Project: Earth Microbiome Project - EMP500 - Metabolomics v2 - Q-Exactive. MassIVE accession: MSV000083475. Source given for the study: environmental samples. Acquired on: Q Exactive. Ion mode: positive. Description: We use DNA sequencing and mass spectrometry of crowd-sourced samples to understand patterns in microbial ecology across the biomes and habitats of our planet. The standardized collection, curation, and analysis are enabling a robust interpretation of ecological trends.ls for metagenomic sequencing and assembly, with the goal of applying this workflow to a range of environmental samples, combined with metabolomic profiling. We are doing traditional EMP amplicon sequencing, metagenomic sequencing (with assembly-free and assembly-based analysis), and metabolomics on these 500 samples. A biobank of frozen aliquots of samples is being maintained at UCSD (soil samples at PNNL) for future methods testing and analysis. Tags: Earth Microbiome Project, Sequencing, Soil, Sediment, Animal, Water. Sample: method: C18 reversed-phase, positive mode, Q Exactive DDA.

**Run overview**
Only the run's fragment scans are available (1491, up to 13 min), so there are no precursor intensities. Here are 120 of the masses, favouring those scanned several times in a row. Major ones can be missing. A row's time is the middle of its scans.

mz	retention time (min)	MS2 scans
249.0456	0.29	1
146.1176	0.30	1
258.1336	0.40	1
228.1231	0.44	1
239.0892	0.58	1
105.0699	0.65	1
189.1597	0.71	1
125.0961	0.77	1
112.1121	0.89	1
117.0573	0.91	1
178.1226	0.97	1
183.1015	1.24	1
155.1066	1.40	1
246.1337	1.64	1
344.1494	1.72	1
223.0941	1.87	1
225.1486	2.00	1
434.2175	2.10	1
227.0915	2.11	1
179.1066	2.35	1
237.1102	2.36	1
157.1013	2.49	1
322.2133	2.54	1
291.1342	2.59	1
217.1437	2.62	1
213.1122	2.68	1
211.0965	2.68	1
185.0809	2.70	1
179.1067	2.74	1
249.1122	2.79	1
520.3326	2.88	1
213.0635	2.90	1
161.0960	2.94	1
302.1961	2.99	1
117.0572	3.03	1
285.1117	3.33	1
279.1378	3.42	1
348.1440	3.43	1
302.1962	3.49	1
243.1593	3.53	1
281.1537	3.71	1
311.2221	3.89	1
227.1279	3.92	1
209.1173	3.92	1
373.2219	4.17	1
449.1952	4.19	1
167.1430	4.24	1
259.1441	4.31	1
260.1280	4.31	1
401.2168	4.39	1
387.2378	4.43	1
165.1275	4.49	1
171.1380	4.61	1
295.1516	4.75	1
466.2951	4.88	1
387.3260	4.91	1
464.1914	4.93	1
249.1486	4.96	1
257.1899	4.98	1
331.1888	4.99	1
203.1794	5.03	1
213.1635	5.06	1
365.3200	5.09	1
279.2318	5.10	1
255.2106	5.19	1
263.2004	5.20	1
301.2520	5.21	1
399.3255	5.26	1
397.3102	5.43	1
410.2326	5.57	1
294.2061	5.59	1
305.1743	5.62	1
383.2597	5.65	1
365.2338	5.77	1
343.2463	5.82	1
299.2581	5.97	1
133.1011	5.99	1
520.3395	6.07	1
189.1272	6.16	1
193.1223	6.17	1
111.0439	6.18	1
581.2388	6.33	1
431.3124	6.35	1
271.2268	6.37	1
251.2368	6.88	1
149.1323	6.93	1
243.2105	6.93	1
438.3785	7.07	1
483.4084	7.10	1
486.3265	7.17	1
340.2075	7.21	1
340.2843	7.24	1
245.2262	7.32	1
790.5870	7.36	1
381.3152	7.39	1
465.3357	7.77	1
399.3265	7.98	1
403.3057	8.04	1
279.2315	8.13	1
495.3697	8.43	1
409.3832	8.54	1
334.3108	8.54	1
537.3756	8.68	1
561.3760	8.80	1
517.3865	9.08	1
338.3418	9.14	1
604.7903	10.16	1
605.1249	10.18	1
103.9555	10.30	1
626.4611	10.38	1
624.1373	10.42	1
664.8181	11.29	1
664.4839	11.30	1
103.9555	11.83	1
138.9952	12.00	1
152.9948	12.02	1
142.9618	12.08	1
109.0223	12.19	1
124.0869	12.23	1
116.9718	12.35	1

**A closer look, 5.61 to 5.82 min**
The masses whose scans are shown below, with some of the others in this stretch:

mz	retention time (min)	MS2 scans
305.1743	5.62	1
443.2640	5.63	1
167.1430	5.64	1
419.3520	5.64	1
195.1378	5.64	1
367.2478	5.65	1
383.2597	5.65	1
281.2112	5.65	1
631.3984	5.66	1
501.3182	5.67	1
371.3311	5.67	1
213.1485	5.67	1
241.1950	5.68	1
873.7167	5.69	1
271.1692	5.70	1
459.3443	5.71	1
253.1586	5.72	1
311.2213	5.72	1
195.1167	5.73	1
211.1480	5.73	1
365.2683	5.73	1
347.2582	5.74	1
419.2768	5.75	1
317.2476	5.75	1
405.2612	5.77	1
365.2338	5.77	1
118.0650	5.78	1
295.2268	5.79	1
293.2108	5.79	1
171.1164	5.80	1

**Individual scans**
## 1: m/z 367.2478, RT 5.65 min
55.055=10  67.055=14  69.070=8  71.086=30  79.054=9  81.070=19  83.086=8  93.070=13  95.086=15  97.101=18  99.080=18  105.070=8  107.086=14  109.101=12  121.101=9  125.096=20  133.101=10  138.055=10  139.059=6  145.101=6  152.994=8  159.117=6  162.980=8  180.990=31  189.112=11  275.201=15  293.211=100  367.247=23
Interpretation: The ion is C21H35O5+. Estimated probability 0.96.
Peaks: 55.055 C4H7+; 67.055 C5H7+; 69.070 C5H9+; 71.086 C5H11+; 79.054 C6H7+; 81.070 C6H9+; 83.086 C6H11+; 93.070 C7H9+; 95.086 C7H11+; 97.101 C7H13+; 99.080 C6H11O+; 105.070 C8H9+; 107.086 C8H11+; 109.101 C8H13+; 125.096 C8H13O+; 133.101 C10H13+; 145.101 C11H13+; 159.117 C12H15+; 189.112 C9H17O4+; 275.201 C18H27O2+ loss of C3H8O3; 293.211 C18H29O3+ loss of C3H6O2; 367.247 C21H35O5+ precursor

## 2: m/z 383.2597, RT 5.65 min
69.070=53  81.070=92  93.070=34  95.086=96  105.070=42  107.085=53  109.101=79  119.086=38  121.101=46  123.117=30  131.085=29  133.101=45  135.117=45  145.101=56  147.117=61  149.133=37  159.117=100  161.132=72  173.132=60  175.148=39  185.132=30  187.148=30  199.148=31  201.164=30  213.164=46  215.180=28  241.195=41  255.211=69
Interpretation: Low-mass fragments fit 173.132 C13H17+, 161.132 C12H17+, 159.117 C12H15+, 149.133 C11H17+, 147.117 C11H15+, 145.101 C11H13+, 135.117 C10H15+, 133.101 C10H13+, 131.085 C10H11+, 123.117 C9H15+, 119.086 C9H11+, 109.101 C8H13+, 107.085 C8H11+, 105.070 C8H9+, 95.086 C7H11+, 93.070 C7H9+, 81.070 C6H9+, 69.070 C5H9+.

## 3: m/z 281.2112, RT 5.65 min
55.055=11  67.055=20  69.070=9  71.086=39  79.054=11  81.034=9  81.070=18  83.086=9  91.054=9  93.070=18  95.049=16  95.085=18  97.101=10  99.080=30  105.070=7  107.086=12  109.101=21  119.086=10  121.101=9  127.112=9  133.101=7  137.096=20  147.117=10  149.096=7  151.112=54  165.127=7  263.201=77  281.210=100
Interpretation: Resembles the [M+H]+ spectrum of FA 18:2;O (m/z 297.2424); the precursor differs by -CH4. That gives C17H28O3 ([M+H]+). Treat the relationship as a lead only.
Peaks: 55.055 C4H7+; 67.055 C5H7+; 69.070 C5H9+; 71.086 C5H11+; 79.054 C6H7+; 81.034 C5H5O+; 81.070 C6H9+; 83.086 C6H11+; 91.054 C7H7+; 93.070 C7H9+; 95.049 C6H7O+; 95.085 C7H11+; 97.101 C7H13+; 99.080 C6H11O+; 105.070 C8H9+; 107.086 C8H11+; 109.101 C8H13+; 119.086 C9H11+; 127.112 C8H15O+; 133.101 C10H13+; 137.096 C9H13O+; 147.117 C11H15+; 149.096 C10H13O+; 151.112 C10H15O+; 165.127 C11H17O+; 263.201 C17H27O2+ loss of H2O; 281.210 C17H29O3+ precursor

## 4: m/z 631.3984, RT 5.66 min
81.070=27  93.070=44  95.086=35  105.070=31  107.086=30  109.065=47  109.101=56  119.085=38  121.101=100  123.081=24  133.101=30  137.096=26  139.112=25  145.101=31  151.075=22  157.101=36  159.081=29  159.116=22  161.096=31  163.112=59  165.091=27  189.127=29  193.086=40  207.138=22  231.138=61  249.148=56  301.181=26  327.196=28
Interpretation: Formula candidates: C40H55O6+, score 0.67. Top candidate: [M+H]+ of C40H54O6. Assuming C40H55O6+: peaks explained: 327.196 C21H27O3+, 301.181 C19H25O3+, 249.148 C15H21O3+, 231.138 C15H19O2+, 207.138 C13H19O2+, 193.086 C11H13O3+, 189.127 C13H17O+, 165.091 C10H13O2+, 163.112 C11H15O+, 161.096 C11H13O+, 159.116 C12H15+, 159.081 C11H11O+, 157.101 C12H13+, 151.075 C9H11O2+, 145.101 C11H13+, 139.112 C9H15O+, 137.096 C9H13O+, 133.101 C10H13+, 123.081 C8H11O+, 119.085 C9H11+, 109.101 C8H13+, 109.065 C7H9O+, 107.086 C8H11+, 105.070 C8H9+, 95.086 C7H11+, 93.070 C7H9+, 81.070 C6H9+. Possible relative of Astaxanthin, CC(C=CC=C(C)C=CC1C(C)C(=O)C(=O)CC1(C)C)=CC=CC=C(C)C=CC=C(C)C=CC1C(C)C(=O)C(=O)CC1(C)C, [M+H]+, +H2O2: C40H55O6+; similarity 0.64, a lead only.

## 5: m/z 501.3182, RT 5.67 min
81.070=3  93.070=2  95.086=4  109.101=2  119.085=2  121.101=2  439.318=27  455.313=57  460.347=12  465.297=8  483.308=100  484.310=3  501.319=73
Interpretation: Ion C28H46NaO6+, likely [M+Na]+ of C28H46O6; structure open. Estimated probability 0.97. Likely class: Steroids and steroid derivatives.
Peaks: 95.086 C7H11+; 439.318 C27H44NaO3+ loss of CH2O3; 455.313 C27H44NaO4+ loss of CH2O2; 483.308 C28H44NaO5+ loss of H2O; 501.319 C28H46NaO6+ precursor

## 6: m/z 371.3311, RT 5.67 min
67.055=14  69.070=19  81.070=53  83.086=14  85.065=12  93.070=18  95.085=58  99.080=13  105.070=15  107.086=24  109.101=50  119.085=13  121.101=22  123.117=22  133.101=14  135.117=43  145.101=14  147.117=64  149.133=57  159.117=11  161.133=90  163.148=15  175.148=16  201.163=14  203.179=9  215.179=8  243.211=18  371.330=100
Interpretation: The ion is C26H43O+. Estimated probability 0.99.
Peaks: 67.055 C5H7+; 69.070 C5H9+; 81.070 C6H9+; 83.086 C6H11+; 85.065 C5H9O+; 93.070 C7H9+; 95.085 C7H11+; 99.080 C6H11O+; 105.070 C8H9+; 107.086 C8H11+; 109.101 C8H13+; 119.085 C9H11+; 123.117 C9H15+; 133.101 C10H13+; 135.117 C10H15+; 145.101 C11H13+; 147.117 C11H15+; 149.133 C11H17+; 159.117 C12H15+; 161.133 C12H17+; 163.148 C12H19+; 175.148 C13H19+; 201.163 C15H21+; 203.179 C15H23+; 215.179 C16H23+; 243.211 C18H27+; 371.330 C26H43O+ precursor

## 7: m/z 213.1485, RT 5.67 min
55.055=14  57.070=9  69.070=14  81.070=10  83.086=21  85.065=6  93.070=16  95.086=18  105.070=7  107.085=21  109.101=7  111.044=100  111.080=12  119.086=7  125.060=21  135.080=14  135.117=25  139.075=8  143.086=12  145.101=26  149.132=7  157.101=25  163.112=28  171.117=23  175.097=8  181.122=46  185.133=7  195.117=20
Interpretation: The ion is C12H21O3+. Estimated probability 1.00.
Peaks: 55.055 C4H7+; 57.070 C4H9+; 69.070 C5H9+; 81.070 C6H9+; 83.086 C6H11+; 85.065 C5H9O+; 93.070 C7H9+; 95.086 C7H11+; 105.070 C8H9+; 107.085 C8H11+; 109.101 C8H13+; 111.044 C6H7O2+; 111.080 C7H11O+; 119.086 C9H11+; 125.060 C7H9O2+ loss of C5H12O; 135.080 C9H11O+; 135.117 C10H15+ loss of C2H6O3; 139.075 C8H11O2+ loss of C4H10O; 143.086 C11H11+; 145.101 C11H13+; 149.132 C11H17+ loss of CH2O2 + H2O; 163.112 C11H15O+; 181.122 C11H17O2+ loss of CH4O

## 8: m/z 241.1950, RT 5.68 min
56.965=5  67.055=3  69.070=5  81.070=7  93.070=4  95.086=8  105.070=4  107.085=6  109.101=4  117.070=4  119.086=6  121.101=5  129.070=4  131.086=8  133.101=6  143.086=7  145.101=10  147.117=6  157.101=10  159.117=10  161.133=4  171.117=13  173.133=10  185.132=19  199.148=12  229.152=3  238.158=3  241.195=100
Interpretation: The ion is C18H25+. Estimated probability 1.00.
Peaks: 67.055 C5H7+; 69.070 C5H9+; 81.070 C6H9+; 93.070 C7H9+; 95.086 C7H11+; 105.070 C8H9+; 107.085 C8H11+; 109.101 C8H13+; 117.070 C9H9+; 119.086 C9H11+; 129.070 C10H9+; 131.086 C10H11+; 133.101 C10H13+; 143.086 C11H11+ loss of C7H14; 145.101 C11H13+ loss of C7H12; 147.117 C11H15+ loss of C7H10; 157.101 C12H13+ loss of C6H12; 159.117 C12H15+ loss of C6H10; 161.133 C12H17+ loss of C6H8; 171.117 C13H15+ loss of C5H10; 173.133 C13H17+ loss of C5H8; 185.132 C14H17+ loss of C4H8; 199.148 C15H19+ loss of C3H6; 241.195 C18H25+ precursor

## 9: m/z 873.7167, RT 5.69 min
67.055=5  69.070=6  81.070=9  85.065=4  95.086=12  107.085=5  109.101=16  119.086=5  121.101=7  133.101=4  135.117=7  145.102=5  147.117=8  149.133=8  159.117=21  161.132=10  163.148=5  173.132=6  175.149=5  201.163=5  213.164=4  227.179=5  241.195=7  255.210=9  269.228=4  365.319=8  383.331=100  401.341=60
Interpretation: The ion is C54H97O8+. Estimated probability 0.93. Likely class: Steroids and steroid derivatives.
Peaks: 67.055 C5H7+; 69.070 C5H9+; 81.070 C6H9+; 85.065 C5H9O+; 95.086 C7H11+; 107.085 C8H11+; 109.101 C8H13+; 119.086 C9H11+; 133.101 C10H13+; 135.117 C10H15+; 145.102 C11H13+; 147.117 C11H15+; 149.133 C11H17+; 159.117 C12H15+; 161.132 C12H17+; 163.148 C12H19+; 173.132 C13H17+; 175.149 C13H19+; 201.163 C15H21+; 213.164 C16H21+; 227.179 C17H23+; 241.195 C18H25+; 255.210 C19H27+; 365.319 C27H41+; 383.331 C27H43O+; 401.341 C27H45O2+

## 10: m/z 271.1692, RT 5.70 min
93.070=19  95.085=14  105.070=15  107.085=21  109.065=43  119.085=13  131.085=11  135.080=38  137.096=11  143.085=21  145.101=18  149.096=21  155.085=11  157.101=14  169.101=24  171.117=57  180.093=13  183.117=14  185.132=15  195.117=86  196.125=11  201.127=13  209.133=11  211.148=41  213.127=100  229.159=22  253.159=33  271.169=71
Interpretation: The ion is C18H23O2+. Estimated probability 0.99.
Peaks: 93.070 C7H9+; 95.085 C7H11+; 105.070 C8H9+; 107.085 C8H11+; 109.065 C7H9O+; 119.085 C9H11+; 131.085 C10H11+; 135.080 C9H11O+; 137.096 C9H13O+; 143.085 C11H11+; 145.101 C11H13+; 149.096 C10H13O+; 155.085 C12H11+; 157.101 C12H13+; 169.101 C13H13+; 171.117 C13H15+; 180.093 C14H12+•; 183.117 C14H15+ loss of C4H8O2; 185.132 C14H17+ loss of C4H6O2; 195.117 C15H15+ loss of C3H8O2; 196.125 C15H16+•; 201.127 C14H17O+ loss of C4H6O; 209.133 C16H17+ loss of C2H6O2; 211.148 C16H19+ loss of C2H4O2; 213.127 C15H17O+ loss of C3H6O; 229.159 C16H21O+ loss of C2H2O; 253.159 C18H21O+ loss of H2O; 271.169 C18H23O2+ precursor

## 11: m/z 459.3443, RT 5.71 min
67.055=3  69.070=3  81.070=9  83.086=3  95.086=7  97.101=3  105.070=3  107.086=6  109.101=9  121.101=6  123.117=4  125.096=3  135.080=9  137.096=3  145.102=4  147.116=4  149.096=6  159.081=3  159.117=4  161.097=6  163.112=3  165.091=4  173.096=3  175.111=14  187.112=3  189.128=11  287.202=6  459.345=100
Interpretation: Low-mass fragments fit 165.091 C10H13O2+, 163.112 C11H15O+, 159.117 C12H15+, 149.096 C10H13O+, 147.116 C11H15+, 145.102 C11H13+, 137.096 C9H13O+, 135.080 C9H11O+, 125.096 C8H13O+, 123.117 C9H15+, 109.101 C8H13+, 107.086 C8H11+, 105.070 C8H9+, 97.101 C7H13+, 95.086 C7H11+, 83.086 C6H11+, 81.070 C6H9+, 69.070 C5H9+, 67.055 C5H7+. Formula candidates: C27H48NaO4+, score 0.15.

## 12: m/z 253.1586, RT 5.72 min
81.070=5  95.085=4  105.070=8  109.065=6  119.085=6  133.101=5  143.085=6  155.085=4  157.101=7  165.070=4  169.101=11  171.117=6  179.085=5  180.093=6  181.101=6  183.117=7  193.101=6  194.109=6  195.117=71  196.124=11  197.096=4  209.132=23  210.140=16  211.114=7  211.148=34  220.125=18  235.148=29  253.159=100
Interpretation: The ion is C18H21O+. Estimated probability 0.99.
Peaks: 81.070 C6H9+; 95.085 C7H11+; 105.070 C8H9+; 109.065 C7H9O+; 119.085 C9H11+; 133.101 C10H13+; 143.085 C11H11+; 155.085 C12H11+ loss of C6H10O; 157.101 C12H13+ loss of C6H8O; 165.070 C13H9+ loss of C5H12O; 169.101 C13H13+ loss of C5H8O; 171.117 C13H15+ loss of C5H6O; 179.085 C14H11+ loss of C4H10O; 181.101 C14H13+ loss of C4H8O; 183.117 C14H15+ loss of C4H6O; 193.101 C15H13+ loss of C3H8O; 195.117 C15H15+ loss of C3H6O; 196.124 C15H16+•; 197.096 C14H13O+ loss of C4H8; 209.132 C16H17+ loss of C2H4O; 210.140 C16H18+•; 211.148 C16H19+ loss of C2H2O; 220.125 C17H16+•; 235.148 C18H19+ loss of H2O; 253.159 C18H21O+ precursor

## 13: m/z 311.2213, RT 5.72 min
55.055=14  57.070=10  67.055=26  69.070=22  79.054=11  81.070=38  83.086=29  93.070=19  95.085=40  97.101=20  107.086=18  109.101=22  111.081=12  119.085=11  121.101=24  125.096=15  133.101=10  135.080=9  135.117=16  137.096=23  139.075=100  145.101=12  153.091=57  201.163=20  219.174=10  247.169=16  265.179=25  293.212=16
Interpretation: The ion is C18H31O4+. Estimated probability 1.00.
Peaks: 55.055 C4H7+; 57.070 C4H9+; 67.055 C5H7+; 69.070 C5H9+; 79.054 C6H7+; 81.070 C6H9+; 83.086 C6H11+; 93.070 C7H9+; 95.085 C7H11+; 97.101 C7H13+; 107.086 C8H11+; 109.101 C8H13+; 111.081 C7H11O+; 119.085 C9H11+; 125.096 C8H13O+; 133.101 C10H13+; 135.080 C9H11O+; 135.117 C10H15+; 137.096 C9H13O+; 139.075 C8H11O2+; 145.101 C11H13+; 153.091 C9H13O2+; 201.163 C15H21+; 219.174 C15H23O+ loss of C3H8O3; 247.169 C16H23O2+; 265.179 C16H25O3+ loss of C2H6O; 293.212 C18H29O3+ loss of H2O

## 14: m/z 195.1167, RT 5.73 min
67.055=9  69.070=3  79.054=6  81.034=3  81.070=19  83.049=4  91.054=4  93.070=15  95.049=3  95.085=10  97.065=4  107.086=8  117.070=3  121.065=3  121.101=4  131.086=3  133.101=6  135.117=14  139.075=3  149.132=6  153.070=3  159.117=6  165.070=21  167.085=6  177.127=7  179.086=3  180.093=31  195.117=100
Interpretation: The ion is C15H15+. Estimated probability 0.97.
Peaks: 67.055 C5H7+; 69.070 C5H9+; 79.054 C6H7+; 81.070 C6H9+; 91.054 C7H7+; 93.070 C7H9+; 95.085 C7H11+; 107.086 C8H11+ loss of C7H4; 117.070 C9H9+ loss of C6H6; 131.086 C10H11+ loss of C5H4; 153.070 C12H9+ loss of C3H6; 165.070 C13H9+ loss of C2H6; 167.085 C13H11+ loss of C2H4; 179.086 C14H11+ loss of CH4; 180.093 C14H12+•; 195.117 C15H15+ precursor

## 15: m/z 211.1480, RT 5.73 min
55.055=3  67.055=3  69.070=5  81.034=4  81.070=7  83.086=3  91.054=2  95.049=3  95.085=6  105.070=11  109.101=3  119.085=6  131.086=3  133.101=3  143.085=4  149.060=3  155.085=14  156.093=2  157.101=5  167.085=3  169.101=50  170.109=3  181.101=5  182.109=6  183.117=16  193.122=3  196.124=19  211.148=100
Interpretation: The ion is C16H19+. Estimated probability 1.00.
Peaks: 55.055 C4H7+; 67.055 C5H7+; 69.070 C5H9+; 81.070 C6H9+; 83.086 C6H11+; 91.054 C7H7+; 95.085 C7H11+; 105.070 C8H9+; 109.101 C8H13+; 119.085 C9H11+ loss of C7H8; 131.086 C10H11+ loss of C6H8; 133.101 C10H13+ loss of C6H6; 143.085 C11H11+ loss of C5H8; 155.085 C12H11+ loss of C4H8; 157.101 C12H13+ loss of C4H6; 167.085 C13H11+ loss of C3H8; 169.101 C13H13+ loss of C3H6; 181.101 C14H13+ loss of C2H6; 182.109 C14H14+•; 183.117 C14H15+ loss of C2H4; 196.124 C15H16+•; 211.148 C16H19+ precursor

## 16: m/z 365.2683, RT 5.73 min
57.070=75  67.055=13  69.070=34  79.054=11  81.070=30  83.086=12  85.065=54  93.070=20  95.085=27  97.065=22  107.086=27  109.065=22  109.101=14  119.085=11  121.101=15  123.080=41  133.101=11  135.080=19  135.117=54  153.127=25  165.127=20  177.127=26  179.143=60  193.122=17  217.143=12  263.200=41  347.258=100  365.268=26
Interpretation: The ion is C22H37O4+. Estimated probability 0.99.
Peaks: 57.070 C4H9+; 67.055 C5H7+; 69.070 C5H9+; 79.054 C6H7+; 81.070 C6H9+; 83.086 C6H11+; 85.065 C5H9O+; 93.070 C7H9+; 95.085 C7H11+; 97.065 C6H9O+; 107.086 C8H11+; 109.065 C7H9O+; 109.101 C8H13+; 119.085 C9H11+; 123.080 C8H11O+; 133.101 C10H13+; 135.080 C9H11O+; 135.117 C10H15+; 153.127 C10H17O+; 165.127 C11H17O+; 177.127 C12H17O+; 179.143 C12H19O+; 193.122 C12H17O2+; 217.143 C11H21O4+; 263.200 C17H27O2+; 347.258 C22H35O3+ loss of H2O; 365.268 C22H37O4+ precursor

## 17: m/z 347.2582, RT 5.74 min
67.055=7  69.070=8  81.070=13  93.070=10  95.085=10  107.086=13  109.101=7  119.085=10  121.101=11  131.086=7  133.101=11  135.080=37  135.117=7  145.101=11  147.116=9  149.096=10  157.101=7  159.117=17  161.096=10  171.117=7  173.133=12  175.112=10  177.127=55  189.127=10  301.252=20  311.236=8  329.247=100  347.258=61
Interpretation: Level 3: related to the [M+H-H2O]+ ion of Prostaglandin A1, CCCCCC(O)C=CC1C=CC(=O)C1CCCCCCC(=O)O, with +C2H4 (+28.0313 Da). Ion formula C22H35O3+. The formula is firmer than the structure.
Peaks: 67.055 C5H7+; 69.070 C5H9+; 81.070 C6H9+; 93.070 C7H9+; 95.085 C7H11+; 107.086 C8H11+; 109.101 C8H13+; 119.085 C9H11+; 131.086 C10H11+; 133.101 C10H13+; 135.080 C9H11O+; 135.117 C10H15+; 145.101 C11H13+; 147.116 C11H15+; 149.096 C10H13O+; 157.101 C12H13+; 159.117 C12H15+; 161.096 C11H13O+; 171.117 C13H15+; 173.133 C13H17+; 175.112 C12H15O+; 189.127 C13H17O+; 301.252 C21H33O+ loss of CH2O2; 311.236 C22H31O+ loss of 2 H2O; 329.247 C22H33O2+ loss of H2O; 347.258 C22H35O3+ precursor

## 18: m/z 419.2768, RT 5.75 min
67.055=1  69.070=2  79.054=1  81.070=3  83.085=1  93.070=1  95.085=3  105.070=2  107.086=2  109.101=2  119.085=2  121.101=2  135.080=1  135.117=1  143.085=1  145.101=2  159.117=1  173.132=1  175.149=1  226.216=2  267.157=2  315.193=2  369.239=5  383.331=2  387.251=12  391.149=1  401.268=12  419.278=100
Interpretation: Best ion formula, uncertain: C23H40NaO5+. Another ion of the same compound would help confirm this. Estimated probability 0.70.
Peaks: 67.055 C5H7+; 69.070 C5H9+; 79.054 C6H7+; 81.070 C6H9+; 83.085 C6H11+; 93.070 C7H9+; 95.085 C7H11+; 105.070 C8H9+; 107.086 C8H11+; 109.101 C8H13+; 119.085 C9H11+; 135.080 C9H11O+; 135.117 C10H15+; 143.085 C11H11+; 145.101 C11H13+; 159.117 C12H15+; 173.132 C13H17+; 175.149 C13H19+; 267.157 C13H24NaO4+; 315.193 C18H28NaO3+; 387.251 C22H36NaO4+ loss of CH4O; 419.278 C23H40NaO5+ precursor

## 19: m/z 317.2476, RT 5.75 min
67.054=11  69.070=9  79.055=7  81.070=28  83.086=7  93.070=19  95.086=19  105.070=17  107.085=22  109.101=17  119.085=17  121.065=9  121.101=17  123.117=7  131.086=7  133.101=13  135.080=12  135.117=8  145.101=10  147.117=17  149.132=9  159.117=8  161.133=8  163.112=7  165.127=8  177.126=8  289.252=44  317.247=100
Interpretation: The ion is C21H33O2+. Estimated probability 1.00.
Peaks: 67.054 C5H7+; 69.070 C5H9+; 79.055 C6H7+; 81.070 C6H9+; 83.086 C6H11+; 93.070 C7H9+; 95.086 C7H11+; 105.070 C8H9+; 107.085 C8H11+; 109.101 C8H13+; 119.085 C9H11+; 121.065 C8H9O+; 123.117 C9H15+; 131.086 C10H11+; 133.101 C10H13+; 135.080 C9H11O+; 135.117 C10H15+; 145.101 C11H13+; 147.117 C11H15+; 149.132 C11H17+; 159.117 C12H15+; 161.133 C12H17+; 163.112 C11H15O+; 165.127 C11H17O+; 177.126 C12H17O+; 289.252 C20H33O+ loss of CO; 317.247 C21H33O2+ precursor

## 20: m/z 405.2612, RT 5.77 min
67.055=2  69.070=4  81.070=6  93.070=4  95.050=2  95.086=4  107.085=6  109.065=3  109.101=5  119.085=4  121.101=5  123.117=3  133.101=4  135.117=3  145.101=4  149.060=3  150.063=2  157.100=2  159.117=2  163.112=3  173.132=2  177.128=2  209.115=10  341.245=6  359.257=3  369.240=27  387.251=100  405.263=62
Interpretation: Ion C22H38NaO5+, likely [M+Na]+ of C22H38O5; structure open. Estimated probability 0.93. Likely class: Fatty Acyls.
Peaks: 69.070 C5H9+; 81.070 C6H9+; 95.086 C7H11+; 107.085 C8H11+; 109.101 C8H13+; 133.101 C10H13+; 209.115 C10H18NaO3+; 341.245 C21H34NaO2+ loss of CH2O2 + H2O; 387.251 C22H36NaO4+ loss of H2O; 405.263 C22H38NaO5+ precursor
Possible structures for C22H38O5 [M+Na]+ (probability): CCCCCCC=CC1C(CC=CCCC(O)(O)C(=O)O)CCC1COC, p=7%; 15(R)-15-methyl Prostaglandin F2-alpha methyl ester, CCCCCC(C)(O)C=CC1C(O)CC(O)C1CC=CCCCC(=O)OC, p=4%; CCCC(C)(C)CCC=CC1CCC(=O)C1CCCCCC(O)(O)C(=O)O, p=4%; 16,16-dimethyl Prostaglandin E1, CCCCC(C)(C)C(O)C=CC1C(O)CC(=O)C1CCCCCCC(=O)O, p=3%; none of these, p=82%

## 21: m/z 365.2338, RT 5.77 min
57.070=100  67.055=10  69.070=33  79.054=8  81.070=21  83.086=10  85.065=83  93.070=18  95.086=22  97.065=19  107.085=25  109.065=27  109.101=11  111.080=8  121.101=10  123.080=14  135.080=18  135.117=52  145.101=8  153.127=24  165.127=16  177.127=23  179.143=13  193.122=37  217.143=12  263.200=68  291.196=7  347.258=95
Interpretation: Low-mass fragments fit 165.127 C11H17O+, 153.127 C10H17O+, 145.101 C11H13+, 135.117 C10H15+, 135.080 C9H11O+, 123.080 C8H11O+, 111.080 C7H11O+, 109.101 C8H13+, 109.065 C7H9O+, 107.085 C8H11+, 97.065 C6H9O+, 95.086 C7H11+, 93.070 C7H9+, 85.065 C5H9O+, 83.086 C6H11+, 81.070 C6H9+, 79.054 C6H7+, 69.070 C5H9+, 67.055 C5H7+, 57.070 C4H9+.

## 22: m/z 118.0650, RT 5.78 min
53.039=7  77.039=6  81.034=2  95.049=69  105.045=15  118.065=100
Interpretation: Best ion formula, uncertain: C8H8N+.

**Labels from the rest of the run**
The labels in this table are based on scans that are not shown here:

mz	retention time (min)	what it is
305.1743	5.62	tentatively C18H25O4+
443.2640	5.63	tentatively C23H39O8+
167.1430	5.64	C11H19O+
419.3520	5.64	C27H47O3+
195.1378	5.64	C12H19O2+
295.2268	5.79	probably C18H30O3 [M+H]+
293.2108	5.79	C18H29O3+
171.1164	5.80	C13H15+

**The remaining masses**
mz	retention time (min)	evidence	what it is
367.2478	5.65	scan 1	C21H35O5+
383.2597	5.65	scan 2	unknown
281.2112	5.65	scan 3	probably C17H28O3 [M+H]+
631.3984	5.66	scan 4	unknown
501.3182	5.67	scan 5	probably C28H46O6 [M+Na]+
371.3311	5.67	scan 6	C26H43O+
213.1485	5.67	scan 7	C12H21O3+
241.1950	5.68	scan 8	C18H25+
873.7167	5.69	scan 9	C54H97O8+
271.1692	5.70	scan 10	C18H23O2+
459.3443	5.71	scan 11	unknown
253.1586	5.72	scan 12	C18H21O+
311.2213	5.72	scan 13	C18H31O4+
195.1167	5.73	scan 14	C15H15+
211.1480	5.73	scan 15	C16H19+
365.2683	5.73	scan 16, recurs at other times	C22H37O4+ (perhaps background, or a peak's tail)
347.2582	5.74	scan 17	C22H35O3+
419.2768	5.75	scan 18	tentatively C23H40NaO5+
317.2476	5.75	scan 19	C21H33O2+
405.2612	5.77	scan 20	probably C22H38O5 [M+Na]+
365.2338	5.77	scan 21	unknown
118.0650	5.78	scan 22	tentatively C8H8N+